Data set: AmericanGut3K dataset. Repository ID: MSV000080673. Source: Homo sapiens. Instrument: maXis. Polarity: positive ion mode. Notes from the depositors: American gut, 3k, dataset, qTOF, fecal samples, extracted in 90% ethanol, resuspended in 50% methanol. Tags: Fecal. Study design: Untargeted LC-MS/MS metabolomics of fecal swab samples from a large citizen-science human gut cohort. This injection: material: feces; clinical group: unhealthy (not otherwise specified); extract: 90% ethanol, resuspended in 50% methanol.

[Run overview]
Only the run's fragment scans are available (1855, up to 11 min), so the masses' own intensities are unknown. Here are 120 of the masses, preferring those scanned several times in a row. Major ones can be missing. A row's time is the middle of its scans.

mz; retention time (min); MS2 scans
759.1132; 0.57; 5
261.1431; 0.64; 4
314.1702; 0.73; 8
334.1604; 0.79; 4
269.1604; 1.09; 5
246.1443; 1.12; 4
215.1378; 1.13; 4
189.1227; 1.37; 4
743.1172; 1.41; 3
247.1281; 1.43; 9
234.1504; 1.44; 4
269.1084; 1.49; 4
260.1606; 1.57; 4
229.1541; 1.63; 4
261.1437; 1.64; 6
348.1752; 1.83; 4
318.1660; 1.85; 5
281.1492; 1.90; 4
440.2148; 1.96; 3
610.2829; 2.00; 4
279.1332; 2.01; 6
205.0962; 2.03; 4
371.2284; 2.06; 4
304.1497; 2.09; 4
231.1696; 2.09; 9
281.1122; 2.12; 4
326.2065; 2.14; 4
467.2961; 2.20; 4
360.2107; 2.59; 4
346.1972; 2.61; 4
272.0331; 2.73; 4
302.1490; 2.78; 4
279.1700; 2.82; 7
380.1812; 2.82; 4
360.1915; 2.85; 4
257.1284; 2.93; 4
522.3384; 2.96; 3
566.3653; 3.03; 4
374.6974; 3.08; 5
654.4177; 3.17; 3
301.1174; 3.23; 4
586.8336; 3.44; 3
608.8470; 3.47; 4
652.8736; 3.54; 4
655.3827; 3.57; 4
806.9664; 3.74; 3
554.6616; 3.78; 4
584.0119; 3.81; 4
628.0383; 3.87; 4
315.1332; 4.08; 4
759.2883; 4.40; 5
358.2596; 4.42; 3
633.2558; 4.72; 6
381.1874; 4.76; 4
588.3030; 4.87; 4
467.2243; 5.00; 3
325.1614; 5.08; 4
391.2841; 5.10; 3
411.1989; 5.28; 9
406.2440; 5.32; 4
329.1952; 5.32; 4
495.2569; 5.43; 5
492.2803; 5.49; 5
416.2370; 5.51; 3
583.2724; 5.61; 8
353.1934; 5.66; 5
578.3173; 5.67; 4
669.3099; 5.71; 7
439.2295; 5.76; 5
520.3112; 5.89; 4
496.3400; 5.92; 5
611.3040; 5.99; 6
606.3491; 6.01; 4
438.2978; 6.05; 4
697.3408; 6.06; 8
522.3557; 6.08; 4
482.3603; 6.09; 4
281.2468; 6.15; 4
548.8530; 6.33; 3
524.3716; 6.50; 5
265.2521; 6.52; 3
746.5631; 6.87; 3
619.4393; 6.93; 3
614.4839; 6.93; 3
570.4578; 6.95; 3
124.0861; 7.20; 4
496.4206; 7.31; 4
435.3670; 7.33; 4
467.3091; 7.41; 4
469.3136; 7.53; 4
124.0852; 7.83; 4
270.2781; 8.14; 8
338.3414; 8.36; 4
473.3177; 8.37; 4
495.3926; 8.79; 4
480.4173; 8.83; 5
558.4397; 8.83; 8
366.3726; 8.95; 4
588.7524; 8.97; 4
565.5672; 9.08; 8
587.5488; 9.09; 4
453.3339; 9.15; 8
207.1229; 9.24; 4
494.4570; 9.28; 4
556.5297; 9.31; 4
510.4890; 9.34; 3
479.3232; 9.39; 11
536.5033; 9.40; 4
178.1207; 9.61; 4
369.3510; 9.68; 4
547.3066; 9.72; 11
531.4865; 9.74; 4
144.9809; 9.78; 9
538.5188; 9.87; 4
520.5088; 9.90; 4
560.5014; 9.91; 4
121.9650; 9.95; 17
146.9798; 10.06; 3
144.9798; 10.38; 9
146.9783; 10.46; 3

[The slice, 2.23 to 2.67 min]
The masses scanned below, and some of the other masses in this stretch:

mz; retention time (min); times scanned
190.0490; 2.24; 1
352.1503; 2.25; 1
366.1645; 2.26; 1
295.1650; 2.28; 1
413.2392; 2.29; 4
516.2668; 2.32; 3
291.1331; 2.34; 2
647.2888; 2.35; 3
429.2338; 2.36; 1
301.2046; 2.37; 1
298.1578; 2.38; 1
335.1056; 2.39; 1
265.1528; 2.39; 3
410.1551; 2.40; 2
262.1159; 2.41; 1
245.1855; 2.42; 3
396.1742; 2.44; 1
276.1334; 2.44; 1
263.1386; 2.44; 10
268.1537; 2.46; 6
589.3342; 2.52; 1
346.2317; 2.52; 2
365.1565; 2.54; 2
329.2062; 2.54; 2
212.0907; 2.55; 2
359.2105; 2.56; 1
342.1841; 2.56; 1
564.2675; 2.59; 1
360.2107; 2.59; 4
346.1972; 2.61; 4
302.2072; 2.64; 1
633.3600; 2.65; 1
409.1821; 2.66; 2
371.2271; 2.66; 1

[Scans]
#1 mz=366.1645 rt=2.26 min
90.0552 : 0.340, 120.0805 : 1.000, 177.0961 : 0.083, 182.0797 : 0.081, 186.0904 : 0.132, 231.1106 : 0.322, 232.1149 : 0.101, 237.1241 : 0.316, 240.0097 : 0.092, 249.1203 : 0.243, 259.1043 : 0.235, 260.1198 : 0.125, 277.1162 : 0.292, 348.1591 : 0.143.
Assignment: Likely formula C17H23N3O6 ([M+H]+, ion C17H24N3O6+). (p = 0.79).
Ranked candidates for C17H23N3O6 [M+H]+: Glu-Phe-Ala, CC(NC(=O)C(Cc1ccccc1)NC(=O)C(N)CCC(=O)O)C(=O)O (0.19); Phe-Glu-Ala, CC(NC(=O)C(CCC(=O)O)NC(=O)C(N)Cc1ccccc1)C(=O)O (0.07); COC(=O)CNC(=O)C(Cc1ccccc1)NC(=O)C(N)CCC(=O)O (in silico) (0.04); CC(NC(=O)C(Cc1ccccc1)NC(=O)CCC(N)C(=O)O)C(=O)O (in silico) (0.03); other (0.67)
Peaks: 90.0552 C3H8NO2+; 120.0805 C8H10N+; 182.0797 C9H12NO3+; 186.0904 C12H12NO+; 231.1106 C13H15N2O2+; 237.1241 C15H15N3+•; 259.1043 C11H17NO6+•; 277.1162 C14H17N2O4+ (C3H7NO2 lost)

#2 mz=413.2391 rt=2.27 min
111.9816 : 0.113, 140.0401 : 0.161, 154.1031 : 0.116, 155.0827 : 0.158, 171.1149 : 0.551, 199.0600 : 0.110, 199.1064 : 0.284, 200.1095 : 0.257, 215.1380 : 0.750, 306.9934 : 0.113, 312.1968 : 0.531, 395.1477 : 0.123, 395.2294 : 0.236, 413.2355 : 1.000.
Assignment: Tentative composition C19H33N4O6+. (p = 0.59).
Peaks: 171.1149 C13H15+; 199.1064 C9H15N2O3+; 215.1380 C10H19N2O3+; 395.2294 C19H31N4O5+ (H2O lost); 413.2355 C19H33N4O6+ (precursor)

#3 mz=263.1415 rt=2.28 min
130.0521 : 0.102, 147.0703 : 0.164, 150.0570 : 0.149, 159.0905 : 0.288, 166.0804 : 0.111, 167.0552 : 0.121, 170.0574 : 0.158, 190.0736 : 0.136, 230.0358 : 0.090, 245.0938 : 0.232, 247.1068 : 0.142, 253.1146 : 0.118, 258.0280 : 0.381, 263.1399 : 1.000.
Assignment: Tentative composition C11H23N2O3S+. A better scan would help confirm this.

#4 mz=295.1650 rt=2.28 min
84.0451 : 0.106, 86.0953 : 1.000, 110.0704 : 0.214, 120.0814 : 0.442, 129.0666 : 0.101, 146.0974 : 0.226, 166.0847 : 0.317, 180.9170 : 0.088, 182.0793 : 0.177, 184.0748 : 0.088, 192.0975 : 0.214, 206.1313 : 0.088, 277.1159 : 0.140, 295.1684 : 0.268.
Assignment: Likely formula C15H22N2O4 ([M+H]+, ion C15H23N2O4+). (p = 0.89). Likely class: Carboxylic acids and derivatives. A better scan would help confirm this.
Peaks: 86.0953 C5H12N+; 166.0847 C9H12NO2+; 182.0793 C9H12NO3+; 184.0748 C12H10NO+

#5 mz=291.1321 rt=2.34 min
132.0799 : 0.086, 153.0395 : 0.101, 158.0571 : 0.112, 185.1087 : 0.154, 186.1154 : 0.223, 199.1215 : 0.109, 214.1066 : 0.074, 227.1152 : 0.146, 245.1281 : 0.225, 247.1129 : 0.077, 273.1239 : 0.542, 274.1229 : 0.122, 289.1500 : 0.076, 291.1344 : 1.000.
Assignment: Tentative composition C15H19N2O4+. A better scan would help confirm this.

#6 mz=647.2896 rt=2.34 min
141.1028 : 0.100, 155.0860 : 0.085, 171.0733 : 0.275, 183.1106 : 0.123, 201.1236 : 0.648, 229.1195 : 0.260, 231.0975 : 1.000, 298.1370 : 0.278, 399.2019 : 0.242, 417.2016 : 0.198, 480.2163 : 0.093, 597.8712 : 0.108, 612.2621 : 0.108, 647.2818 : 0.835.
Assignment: Likely formula C26H42N6O13 ([M+H]+, ion C26H43N6O13+). A better scan would help confirm this. (p = 0.92).
Ranked candidates for C26H42N6O13 [M+H]+: CC(C)CC(NC(=O)C(N)CC(=O)O)C(=O)NC(CO)C(=O)NC(C(=O)N1CCCC1C(=O)NC(CC(=O)O)C(=O)O)C(C)O (in silico) (0.10); other (0.90)
Peaks: 171.0733 C5H9N5O2+•; 183.1106 C7H13N5O+•; 201.1236 C9H17N2O3+; 229.1195 C11H13N6+; 417.2016 C22H29N2O6+; 480.2163 C19H34N3O11+; 647.2818 C26H43N6O13+ (precursor)

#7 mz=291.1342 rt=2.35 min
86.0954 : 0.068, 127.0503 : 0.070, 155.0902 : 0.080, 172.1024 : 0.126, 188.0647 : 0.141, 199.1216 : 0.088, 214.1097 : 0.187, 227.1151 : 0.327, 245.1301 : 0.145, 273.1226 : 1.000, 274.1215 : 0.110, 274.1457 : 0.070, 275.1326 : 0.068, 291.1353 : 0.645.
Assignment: Precursor loses H2O to 273.1226. Candidate ion formulas, none certain: C15H19N2O4+ 0.94. The first would be C15H18N2O4 as [M+H]+. Under C15H19N2O4+: assigned product ions: 273.1226 C15H17N2O3+, 199.1216 C13H15N2+, 127.0503 C5H7N2O2+, 86.0954 C5H12N+. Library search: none.

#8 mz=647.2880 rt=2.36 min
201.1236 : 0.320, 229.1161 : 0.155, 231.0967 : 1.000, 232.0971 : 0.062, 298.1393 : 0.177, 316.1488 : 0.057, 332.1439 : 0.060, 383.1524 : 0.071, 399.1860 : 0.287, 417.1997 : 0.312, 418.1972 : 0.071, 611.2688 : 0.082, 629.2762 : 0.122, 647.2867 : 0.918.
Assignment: Likely formula C26H42N6O13 ([M+H]+, ion C26H43N6O13+). (p = 0.94). Likely class: Polypeptides.
Ranked candidates for C26H42N6O13 [M+H]+: CC(C)CC(NC(=O)C(N)CC(=O)O)C(=O)NC(CO)C(=O)NC(C(=O)N1CCCC1C(=O)NC(CC(=O)O)C(=O)O)C(C)O (in silico) (0.11); other (0.89)
Peaks: 201.1236 C9H17N2O3+; 232.0971 C13H14NO3+; 298.1393 C13H20N3O5+; 316.1488 C13H22N3O6+; 417.1997 C22H29N2O6+; 418.1972 C21H28N3O6+; 629.2762 C26H41N6O12+ (H2O lost); 647.2867 C26H43N6O13+ (precursor)

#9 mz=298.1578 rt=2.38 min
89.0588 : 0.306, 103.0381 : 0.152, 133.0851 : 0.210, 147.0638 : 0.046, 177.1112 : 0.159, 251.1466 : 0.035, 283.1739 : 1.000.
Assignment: Small ions: 89.0588 C4H9O2+. No confident formula. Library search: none.

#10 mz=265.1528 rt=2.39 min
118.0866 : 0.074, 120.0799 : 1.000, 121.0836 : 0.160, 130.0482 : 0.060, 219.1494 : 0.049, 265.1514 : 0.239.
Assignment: Likely Phenylalanylvaline, CC(C)C(NC(=O)C(N)Cc1ccccc1)C(=O)O or a close isomer (C14H20N2O3, [M+H]+). (p = 0.79). Likely class: Carboxylic acids and derivatives.
Peaks: 118.0866 C5H12NO2+; 120.0799 C8H10N+; 130.0482 C5H8NO3+; 219.1494 C13H19N2O+ (CH2O2 lost); 265.1514 C14H21N2O3+ (precursor)

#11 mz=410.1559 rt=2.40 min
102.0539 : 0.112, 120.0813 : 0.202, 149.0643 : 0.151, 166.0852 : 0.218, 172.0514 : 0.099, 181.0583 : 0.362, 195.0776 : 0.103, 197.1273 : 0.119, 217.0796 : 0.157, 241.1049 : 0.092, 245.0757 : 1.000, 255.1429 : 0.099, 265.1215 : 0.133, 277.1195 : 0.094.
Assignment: Tentative composition C18H24N3O8+. (p = 0.57).
Ranked candidates for C18H23N3O8 [M+H]+: Asp-Glu-Phe, NC(CC(=O)O)C(=O)NC(CCC(=O)O)C(=O)NC(Cc1ccccc1)C(=O)O (0.14); Glu-Asp-Phe, NC(CCC(=O)O)C(=O)NC(CC(=O)O)C(=O)NC(Cc1ccccc1)C(=O)O (0.09); CC(N)C(=O)NC(CC(C(=O)O)C(=O)O)C(=O)NC(Cc1ccccc1)C(=O)O (in silico) (0.03); other (0.74)
Peaks: 102.0539 C4H8NO2+; 166.0852 C9H12NO2+; 195.0776 C12H9N3+•; 197.1273 C10H17N2O2+; 217.0796 C8H13N2O5+; 241.1049 C12H17O5+; 245.0757 C9H13N2O6+

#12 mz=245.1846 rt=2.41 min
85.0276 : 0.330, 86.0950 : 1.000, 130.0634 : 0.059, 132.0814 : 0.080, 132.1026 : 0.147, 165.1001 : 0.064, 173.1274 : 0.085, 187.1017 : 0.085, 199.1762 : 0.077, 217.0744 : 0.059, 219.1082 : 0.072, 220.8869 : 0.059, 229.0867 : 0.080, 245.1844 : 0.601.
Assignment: Likely formula C12H24N2O3 ([M+H]+, ion C12H25N2O3+). (p = 0.84). Likely class: Carboxylic acids and derivatives. A better scan would help confirm this.
Ranked candidates for C12H24N2O3 [M+H]+: Leucylleucine, CC(C)CC(N)C(=O)NC(CC(C)C)C(=O)O (0.09); H-Leu-Ile-OH, CCC(C)C(NC(=O)C(N)CC(C)C)C(=O)O (0.05); other (0.86)
Peaks: 85.0276 C4H5O2+; 86.0950 C5H12N+; 173.1274 C8H17N2O2+ (C4H8O lost); 245.1844 C12H25N2O3+ (precursor)

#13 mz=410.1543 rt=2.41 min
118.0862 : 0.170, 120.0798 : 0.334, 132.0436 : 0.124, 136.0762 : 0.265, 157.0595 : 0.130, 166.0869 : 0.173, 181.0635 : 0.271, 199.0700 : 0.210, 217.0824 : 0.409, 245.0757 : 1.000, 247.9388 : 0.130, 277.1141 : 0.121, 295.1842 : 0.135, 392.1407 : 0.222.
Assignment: Precursor loses H2O to 392.1407. Candidate ion formulas, none certain: C19H25FN3O4S+ 0.73. The first would be C19H24FN3O4S as [M+H]+. Under C19H25FN3O4S+: fragments: 392.1407 C19H23FN3O3S+, 277.1141 C15H18FN2S+, 166.0869 C6H13FNO3+, 157.0595 C6H9N2O3+, 136.0762 C5H11FNO2+, 132.0436 C8H6NO+, 120.0798 C8H10N+, 118.0862 C5H12NO2+. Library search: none.

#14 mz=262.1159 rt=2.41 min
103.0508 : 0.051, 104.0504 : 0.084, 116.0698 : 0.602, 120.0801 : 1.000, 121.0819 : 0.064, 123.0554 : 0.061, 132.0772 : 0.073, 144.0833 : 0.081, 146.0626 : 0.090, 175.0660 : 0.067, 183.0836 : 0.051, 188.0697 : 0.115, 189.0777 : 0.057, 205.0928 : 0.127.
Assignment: Small ions: 120.0801 C8H10N+, 116.0698 C5H10NO2+. No confident formula. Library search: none.

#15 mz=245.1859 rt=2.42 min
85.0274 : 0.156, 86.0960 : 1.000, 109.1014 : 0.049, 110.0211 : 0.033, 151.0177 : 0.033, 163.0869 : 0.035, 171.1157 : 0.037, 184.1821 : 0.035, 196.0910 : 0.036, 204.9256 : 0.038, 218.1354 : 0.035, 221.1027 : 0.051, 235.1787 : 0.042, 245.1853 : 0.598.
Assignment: Likely formula C12H24N2O3 ([M+H]+, ion C12H25N2O3+). (p = 0.85). Likely class: Carboxylic acids and derivatives. A better scan would help confirm this.
Ranked candidates for C12H24N2O3 [M+H]+: Leucylleucine, CC(C)CC(N)C(=O)NC(CC(C)C)C(=O)O (0.24); H-Leu-Ile-OH, CCC(C)C(NC(=O)C(N)CC(C)C)C(=O)O (0.07); H-Ile-Leu-OH, CCC(C)C(N)C(=O)NC(CC(C)C)C(=O)O (0.05); other (0.64)
Peaks: 85.0274 C4H5O2+; 86.0960 C5H12N+; 109.1014 C8H13+; 245.1853 C12H25N2O3+ (precursor)

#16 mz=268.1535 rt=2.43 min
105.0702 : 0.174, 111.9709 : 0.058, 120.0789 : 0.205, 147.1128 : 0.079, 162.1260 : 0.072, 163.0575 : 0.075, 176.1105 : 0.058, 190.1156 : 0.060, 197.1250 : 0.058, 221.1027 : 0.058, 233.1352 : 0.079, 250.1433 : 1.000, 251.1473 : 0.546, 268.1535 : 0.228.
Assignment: Likely formula C14H21NO4 ([M+H]+, ion C14H22NO4+). (p = 0.82).
Peaks: 105.0702 C8H9+; 162.1260 C11H16N+; 250.1433 C14H20NO3+ (H2O lost); 268.1535 C14H22NO4+ (precursor)

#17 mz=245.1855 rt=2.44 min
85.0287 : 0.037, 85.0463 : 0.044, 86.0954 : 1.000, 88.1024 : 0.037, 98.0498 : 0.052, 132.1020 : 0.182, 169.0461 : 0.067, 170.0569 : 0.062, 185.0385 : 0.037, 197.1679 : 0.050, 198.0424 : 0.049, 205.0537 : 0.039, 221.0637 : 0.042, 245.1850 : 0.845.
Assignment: Likely formula C12H24N2O3 ([M+H]+, ion C12H25N2O3+). (p = 0.85). Likely class: Carboxylic acids and derivatives. A better scan would help confirm this.
Ranked candidates for C12H24N2O3 [M+H]+: Leucylleucine, CC(C)CC(N)C(=O)NC(CC(C)C)C(=O)O (0.24); H-Leu-Ile-OH, CCC(C)C(NC(=O)C(N)CC(C)C)C(=O)O (0.07); H-Ile-Leu-OH, CCC(C)C(N)C(=O)NC(CC(C)C)C(=O)O (0.05); other (0.64)
Peaks: 86.0954 C5H12N+; 132.1020 C6H14NO2+; 245.1850 C12H25N2O3+ (precursor)

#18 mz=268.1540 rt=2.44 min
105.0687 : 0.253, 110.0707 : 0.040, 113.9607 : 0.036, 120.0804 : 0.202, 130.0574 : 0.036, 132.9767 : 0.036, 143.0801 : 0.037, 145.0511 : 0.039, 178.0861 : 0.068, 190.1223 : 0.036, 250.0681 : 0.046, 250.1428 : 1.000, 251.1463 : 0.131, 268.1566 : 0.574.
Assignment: Precursor loses H2O to 250.1428. Candidate ion formulas, none certain: C14H22NO4+ 0.95. The first would be C14H21NO4 as [M+H]+. Under C14H22NO4+: assigned ions: 250.1428 C14H20NO3+, 178.0861 C10H12NO2+, 120.0804 C8H10N+, 105.0687 C8H9+. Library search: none.

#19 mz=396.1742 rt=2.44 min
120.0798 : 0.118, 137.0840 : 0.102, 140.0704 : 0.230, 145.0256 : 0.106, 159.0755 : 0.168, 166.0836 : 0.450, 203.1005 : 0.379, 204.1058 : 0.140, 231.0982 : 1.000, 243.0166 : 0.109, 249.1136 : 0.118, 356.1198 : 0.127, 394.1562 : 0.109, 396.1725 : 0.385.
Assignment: Tentative composition C18H26N3O7+. A better scan would help confirm this. (p = 0.50).
Ranked candidates for C18H25N3O7 [M+H]+: Thr-Glu-Phe, CC(O)C(N)C(=O)NC(CCC(=O)O)C(=O)NC(Cc1ccccc1)C(=O)O (0.07); Glu-Thr-Phe, CC(O)C(NC(=O)C(N)CCC(=O)O)C(=O)NC(Cc1ccccc1)C(=O)O (0.03); other (0.90)
Peaks: 120.0798 C8H10N+; 140.0704 C7H10NO2+; 159.0755 C6H11N2O3+; 203.1005 C8H15N2O4+; 231.0982 C12H13N3O2+•; 249.1136 C17H15NO+•; 396.1725 C18H26N3O7+ (precursor)

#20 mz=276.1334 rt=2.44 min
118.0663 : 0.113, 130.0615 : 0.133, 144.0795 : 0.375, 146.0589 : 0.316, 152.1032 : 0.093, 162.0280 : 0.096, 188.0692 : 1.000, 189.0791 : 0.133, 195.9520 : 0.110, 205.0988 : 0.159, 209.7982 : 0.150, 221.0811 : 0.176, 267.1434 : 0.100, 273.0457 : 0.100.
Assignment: Likely formula C14H17N3O3 ([M+H]+, ion C14H18N3O3+). (p = 0.75). Likely class: Carboxylic acids and derivatives.
Ranked candidates for C14H17N3O3 [M+H]+: Alanyl-tryptophan, CC(N)C(=O)NC(Cc1c[nH]c2ccccc12)C(=O)O (0.43); 2-(3-aminopropanoylamino)-3-(1H-indol-3-yl)propanoic acid, NCCC(=O)NC(Cc1c[nH]c2ccccc12)C(=O)O (in silico) (0.03); other (0.54)
Peaks: 144.0795 C10H10N+; 146.0589 C9H8NO+; 162.0280 C7H4N3O2+; 188.0692 C11H10NO2+ (C3H8N2O lost)

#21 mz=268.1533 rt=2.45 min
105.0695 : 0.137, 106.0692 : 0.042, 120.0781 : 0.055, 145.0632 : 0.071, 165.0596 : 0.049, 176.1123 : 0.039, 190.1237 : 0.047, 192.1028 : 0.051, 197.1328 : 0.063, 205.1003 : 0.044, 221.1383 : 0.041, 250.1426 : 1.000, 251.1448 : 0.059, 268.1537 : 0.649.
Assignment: Likely formula C14H21NO4 ([M+H]+, ion C14H22NO4+). (p = 0.81).
Peaks: 105.0695 C8H9+; 145.0632 C10H9O+; 250.1426 C14H20NO3+ (H2O lost); 268.1537 C14H22NO4+ (precursor)

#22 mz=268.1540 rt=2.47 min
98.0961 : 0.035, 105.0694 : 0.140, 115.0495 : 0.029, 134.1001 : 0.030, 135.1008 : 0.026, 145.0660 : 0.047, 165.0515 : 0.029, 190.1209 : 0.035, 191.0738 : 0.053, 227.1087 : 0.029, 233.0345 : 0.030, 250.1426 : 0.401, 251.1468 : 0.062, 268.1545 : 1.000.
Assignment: Likely formula C14H21NO4 ([M+H]+, ion C14H22NO4+). (p = 0.91).
Peaks: 98.0961 C6H12N+; 105.0694 C8H9+; 135.1008 C6H15O3+; 190.1209 C12H16NO+ (C2H6O3 lost); 250.1426 C14H20NO3+ (H2O lost); 268.1545 C14H22NO4+ (precursor)

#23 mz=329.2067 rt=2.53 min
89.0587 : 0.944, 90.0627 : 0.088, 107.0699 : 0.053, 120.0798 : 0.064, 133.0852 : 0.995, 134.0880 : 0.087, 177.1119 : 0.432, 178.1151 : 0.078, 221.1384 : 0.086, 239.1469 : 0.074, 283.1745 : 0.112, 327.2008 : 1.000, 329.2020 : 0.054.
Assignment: Small ions: 120.0798 C8H10N+, 107.0699 C4H11O3+, 89.0587 C4H9O2+. No confident formula. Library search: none.

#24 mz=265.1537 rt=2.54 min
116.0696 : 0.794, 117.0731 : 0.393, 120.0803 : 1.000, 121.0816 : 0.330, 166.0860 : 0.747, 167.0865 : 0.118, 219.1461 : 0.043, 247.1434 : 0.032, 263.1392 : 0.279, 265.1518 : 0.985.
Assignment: Likely formula C14H20N2O3 ([M+H]+, ion C14H21N2O3+). (p = 0.94). Likely class: Carboxylic acids and derivatives.
Peaks: 116.0696 C5H10NO2+; 120.0803 C8H10N+; 166.0860 C9H12NO2+ (C5H9NO lost); 265.1518 C14H21N2O3+ (precursor)

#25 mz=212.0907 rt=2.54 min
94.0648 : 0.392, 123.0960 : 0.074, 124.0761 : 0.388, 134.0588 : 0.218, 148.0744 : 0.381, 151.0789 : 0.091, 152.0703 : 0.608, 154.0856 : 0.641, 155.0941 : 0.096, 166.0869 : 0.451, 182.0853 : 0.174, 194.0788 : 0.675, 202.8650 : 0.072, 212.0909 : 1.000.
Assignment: Likely formula C10H13NO4 ([M+H]+, ion C10H14NO4+). (p = 0.93).
Peaks: 94.0648 C6H8N+; 124.0761 C7H10NO+ (C3H4O3 lost); 134.0588 C8H8NO+ (C2H6O3 lost); 148.0744 C9H10NO+ (CH2O2 + H2O lost); 152.0703 C8H10NO2+ (C2H4O2 lost); 154.0856 C8H12NO2+ (C2H2O2 lost); 212.0909 C10H14NO4+ (precursor)

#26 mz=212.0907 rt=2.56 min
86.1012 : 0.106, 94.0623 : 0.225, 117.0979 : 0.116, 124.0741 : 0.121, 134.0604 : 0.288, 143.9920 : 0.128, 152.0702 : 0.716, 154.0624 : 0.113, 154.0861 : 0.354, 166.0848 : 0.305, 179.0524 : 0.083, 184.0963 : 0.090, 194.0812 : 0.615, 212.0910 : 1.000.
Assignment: Likely formula C10H13NO4 ([M+H]+, ion C10H14NO4+). (p = 0.93).
Peaks: 124.0741 C7H10NO+ (C3H4O3 lost); 134.0604 C8H8NO+ (C2H6O3 lost); 152.0702 C8H10NO2+ (C2H4O2 lost); 154.0624 C8H10O3+•; 154.0861 C8H12NO2+ (C2H2O2 lost); 166.0848 C9H12NO2+ (CH2O2 lost); 184.0963 C9H14NO3+ (CO lost); 194.0812 C10H12NO3+ (H2O lost); 212.0910 C10H14NO4+ (precursor)

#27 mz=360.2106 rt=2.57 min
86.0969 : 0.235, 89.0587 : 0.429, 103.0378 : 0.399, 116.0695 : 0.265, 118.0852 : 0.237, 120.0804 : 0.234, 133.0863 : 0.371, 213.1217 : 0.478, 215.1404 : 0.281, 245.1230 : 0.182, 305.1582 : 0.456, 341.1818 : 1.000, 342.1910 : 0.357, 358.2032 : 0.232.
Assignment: Tentative composition C16H30N3O6+. A better scan would help confirm this. (p = 0.68).
Ranked candidates for C16H29N3O6 [M+H]+: Ile-Glu-Val, CCC(C)C(N)C(=O)NC(CCC(=O)O)C(=O)NC(C(=O)O)C(C)C (0.05); Leu-Glu-Val, CC(C)CC(N)C(=O)NC(CCC(=O)O)C(=O)NC(C(=O)O)C(C)C (0.05); other (0.90)
Peaks: 86.0969 C5H12N+; 89.0587 C4H9O2+; 103.0378 C4H7O3+; 116.0695 C5H10NO2+; 118.0852 C5H12NO2+; 120.0804 C8H10N+; 133.0863 C6H13O3+; 213.1217 C10H17N2O3+; 215.1404 C13H17N3+•

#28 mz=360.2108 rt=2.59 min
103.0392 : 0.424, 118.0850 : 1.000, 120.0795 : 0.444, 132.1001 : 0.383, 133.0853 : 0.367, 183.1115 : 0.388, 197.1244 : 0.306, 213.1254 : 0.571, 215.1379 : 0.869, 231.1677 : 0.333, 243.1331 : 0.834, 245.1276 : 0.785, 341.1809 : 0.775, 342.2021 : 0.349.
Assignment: Likely formula C16H29N3O6 ([M+H]+, ion C16H30N3O6+). (p = 0.86).
Peaks: 103.0392 C4H7O3+; 118.0850 C5H12NO2+; 120.0795 C8H10N+; 133.0853 C6H13O3+; 183.1115 C9H15N2O2+; 213.1254 C15H17O+; 215.1379 C10H19N2O3+; 231.1677 C11H23N2O3+; 243.1331 C11H19N2O4+; 245.1276 C14H17N2O2+; 342.2021 C16H28N3O5+ (H2O lost)

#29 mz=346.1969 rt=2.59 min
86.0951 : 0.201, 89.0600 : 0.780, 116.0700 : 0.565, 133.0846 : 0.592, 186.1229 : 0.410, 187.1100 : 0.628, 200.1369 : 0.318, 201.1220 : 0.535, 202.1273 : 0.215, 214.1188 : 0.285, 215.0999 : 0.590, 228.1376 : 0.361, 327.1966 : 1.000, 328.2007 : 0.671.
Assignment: The ion is C15H28N3O6+. A better scan would help confirm this.

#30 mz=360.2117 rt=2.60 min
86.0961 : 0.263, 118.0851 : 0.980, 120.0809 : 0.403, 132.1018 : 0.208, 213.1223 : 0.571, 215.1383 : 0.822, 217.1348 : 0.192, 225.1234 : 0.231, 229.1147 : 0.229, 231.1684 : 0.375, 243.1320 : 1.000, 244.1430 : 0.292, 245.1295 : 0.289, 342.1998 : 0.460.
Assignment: Likely formula C16H29N3O6 ([M+H]+, ion C16H30N3O6+). (p = 0.89).
Peaks: 86.0961 C5H12N+; 118.0851 C5H12NO2+; 120.0809 C8H10N+; 132.1018 C6H14NO2+; 213.1223 C10H17N2O3+; 215.1383 C10H19N2O3+; 225.1234 C11H17N2O3+; 231.1684 C11H23N2O3+; 243.1320 C11H19N2O4+; 244.1430 C14H18N3O+; 342.1998 C16H28N3O5+ (H2O lost)

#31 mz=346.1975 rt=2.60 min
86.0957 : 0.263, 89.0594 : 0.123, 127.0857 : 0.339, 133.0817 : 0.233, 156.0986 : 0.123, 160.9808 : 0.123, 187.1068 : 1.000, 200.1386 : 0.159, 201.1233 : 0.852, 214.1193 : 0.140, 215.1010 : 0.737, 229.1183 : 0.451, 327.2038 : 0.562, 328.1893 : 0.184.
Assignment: Tentative composition C15H28N3O6+. (p = 0.80).
Ranked candidates for C15H27N3O6 [M+H]+: Val-Asp-Leu, CC(C)CC(NC(=O)C(CC(=O)O)NC(=O)C(N)C(C)C)C(=O)O (0.13); Leu-Asp-Val, CC(C)CC(N)C(=O)NC(CC(=O)O)C(=O)NC(C(=O)O)C(C)C (0.13); Ile-Asp-Val, CCC(C)C(N)C(=O)NC(CC(=O)O)C(=O)NC(C(=O)O)C(C)C (0.09); Val-Asp-Ile, CCC(C)C(NC(=O)C(CC(=O)O)NC(=O)C(N)C(C)C)C(=O)O (0.08); other (0.57)
Peaks: 86.0957 C5H12N+; 89.0594 C4H9O2+; 127.0857 C6H11N2O+; 187.1068 C8H15N2O3+; 200.1386 C9H18N3O2+; 201.1233 C9H17N2O3+; 215.1010 C9H15N2O4+; 229.1183 C10H17N2O4+

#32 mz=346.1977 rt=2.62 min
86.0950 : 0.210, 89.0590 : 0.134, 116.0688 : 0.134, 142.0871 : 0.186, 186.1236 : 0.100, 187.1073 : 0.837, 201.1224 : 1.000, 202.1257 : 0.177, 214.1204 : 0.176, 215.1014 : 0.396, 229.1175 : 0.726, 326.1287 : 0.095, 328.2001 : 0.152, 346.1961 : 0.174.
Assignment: Likely formula C15H27N3O6 ([M+H]+, ion C15H28N3O6+). (p = 0.89).
Peaks: 86.0950 C5H12N+; 89.0590 C4H9O2+; 186.1236 C8H16N3O2+; 187.1073 C8H15N2O3+; 201.1224 C9H17N2O3+; 214.1204 C14H16NO+; 215.1014 C9H15N2O4+; 229.1175 C10H17N2O4+; 346.1961 C15H28N3O6+ (precursor)

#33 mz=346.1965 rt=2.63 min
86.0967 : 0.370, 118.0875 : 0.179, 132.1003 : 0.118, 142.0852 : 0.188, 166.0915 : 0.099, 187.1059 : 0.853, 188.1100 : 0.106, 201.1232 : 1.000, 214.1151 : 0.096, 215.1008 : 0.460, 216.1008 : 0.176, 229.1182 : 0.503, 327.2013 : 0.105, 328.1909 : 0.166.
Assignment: Likely formula C15H27N3O6 ([M+H]+, ion C15H28N3O6+). (p = 0.94).
Peaks: 86.0967 C5H12N+; 132.1003 C6H14NO2+; 142.0852 C7H12NO2+; 187.1059 C8H15N2O3+; 201.1232 C9H17N2O3+; 215.1008 C9H15N2O4+; 216.1008 C13H14NO2+; 229.1182 C10H17N2O4+

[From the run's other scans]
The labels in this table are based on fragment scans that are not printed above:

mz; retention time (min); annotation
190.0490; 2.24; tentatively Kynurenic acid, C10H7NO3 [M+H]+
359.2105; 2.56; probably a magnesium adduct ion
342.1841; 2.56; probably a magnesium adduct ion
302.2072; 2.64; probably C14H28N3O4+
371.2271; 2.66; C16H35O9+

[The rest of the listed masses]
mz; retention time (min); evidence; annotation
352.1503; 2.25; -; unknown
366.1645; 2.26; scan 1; probably C17H23N3O6 [M+H]+
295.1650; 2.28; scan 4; probably C15H22N2O4 [M+H]+
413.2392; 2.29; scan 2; tentatively C19H33N4O6+
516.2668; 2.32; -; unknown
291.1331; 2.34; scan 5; tentatively C15H19N2O4+
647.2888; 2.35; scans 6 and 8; probably C26H42N6O13 [M+H]+
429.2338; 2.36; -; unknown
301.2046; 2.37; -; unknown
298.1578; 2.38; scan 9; unknown
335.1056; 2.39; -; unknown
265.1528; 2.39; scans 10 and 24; likely Phenylalanylvaline or an isomer, C14H20N2O3 [M+H]+
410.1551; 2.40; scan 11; tentatively C18H24N3O8+
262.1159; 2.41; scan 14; unknown
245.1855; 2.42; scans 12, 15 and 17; probably C12H24N2O3 [M+H]+
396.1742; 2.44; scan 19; tentatively C18H26N3O7+
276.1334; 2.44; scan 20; probably C14H17N3O3 [M+H]+
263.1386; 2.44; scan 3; tentatively C11H23N2O3S+
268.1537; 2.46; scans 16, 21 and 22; probably C14H21NO4 [M+H]+
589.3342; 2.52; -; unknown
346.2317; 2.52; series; likely a PEG-type polymer or detergent, one of a series with steps of C2H4O
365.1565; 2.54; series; likely a PEG-type polymer or detergent, one of a series with steps of C2H4O
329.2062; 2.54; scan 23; unknown
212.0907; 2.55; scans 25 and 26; probably C10H13NO4 [M+H]+
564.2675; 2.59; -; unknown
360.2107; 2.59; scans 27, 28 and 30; probably C16H29N3O6 [M+H]+
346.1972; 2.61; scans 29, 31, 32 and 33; probably C15H27N3O6 [M+H]+
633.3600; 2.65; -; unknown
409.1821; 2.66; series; likely a PEG-type polymer or detergent, one of a series with steps of C2H4O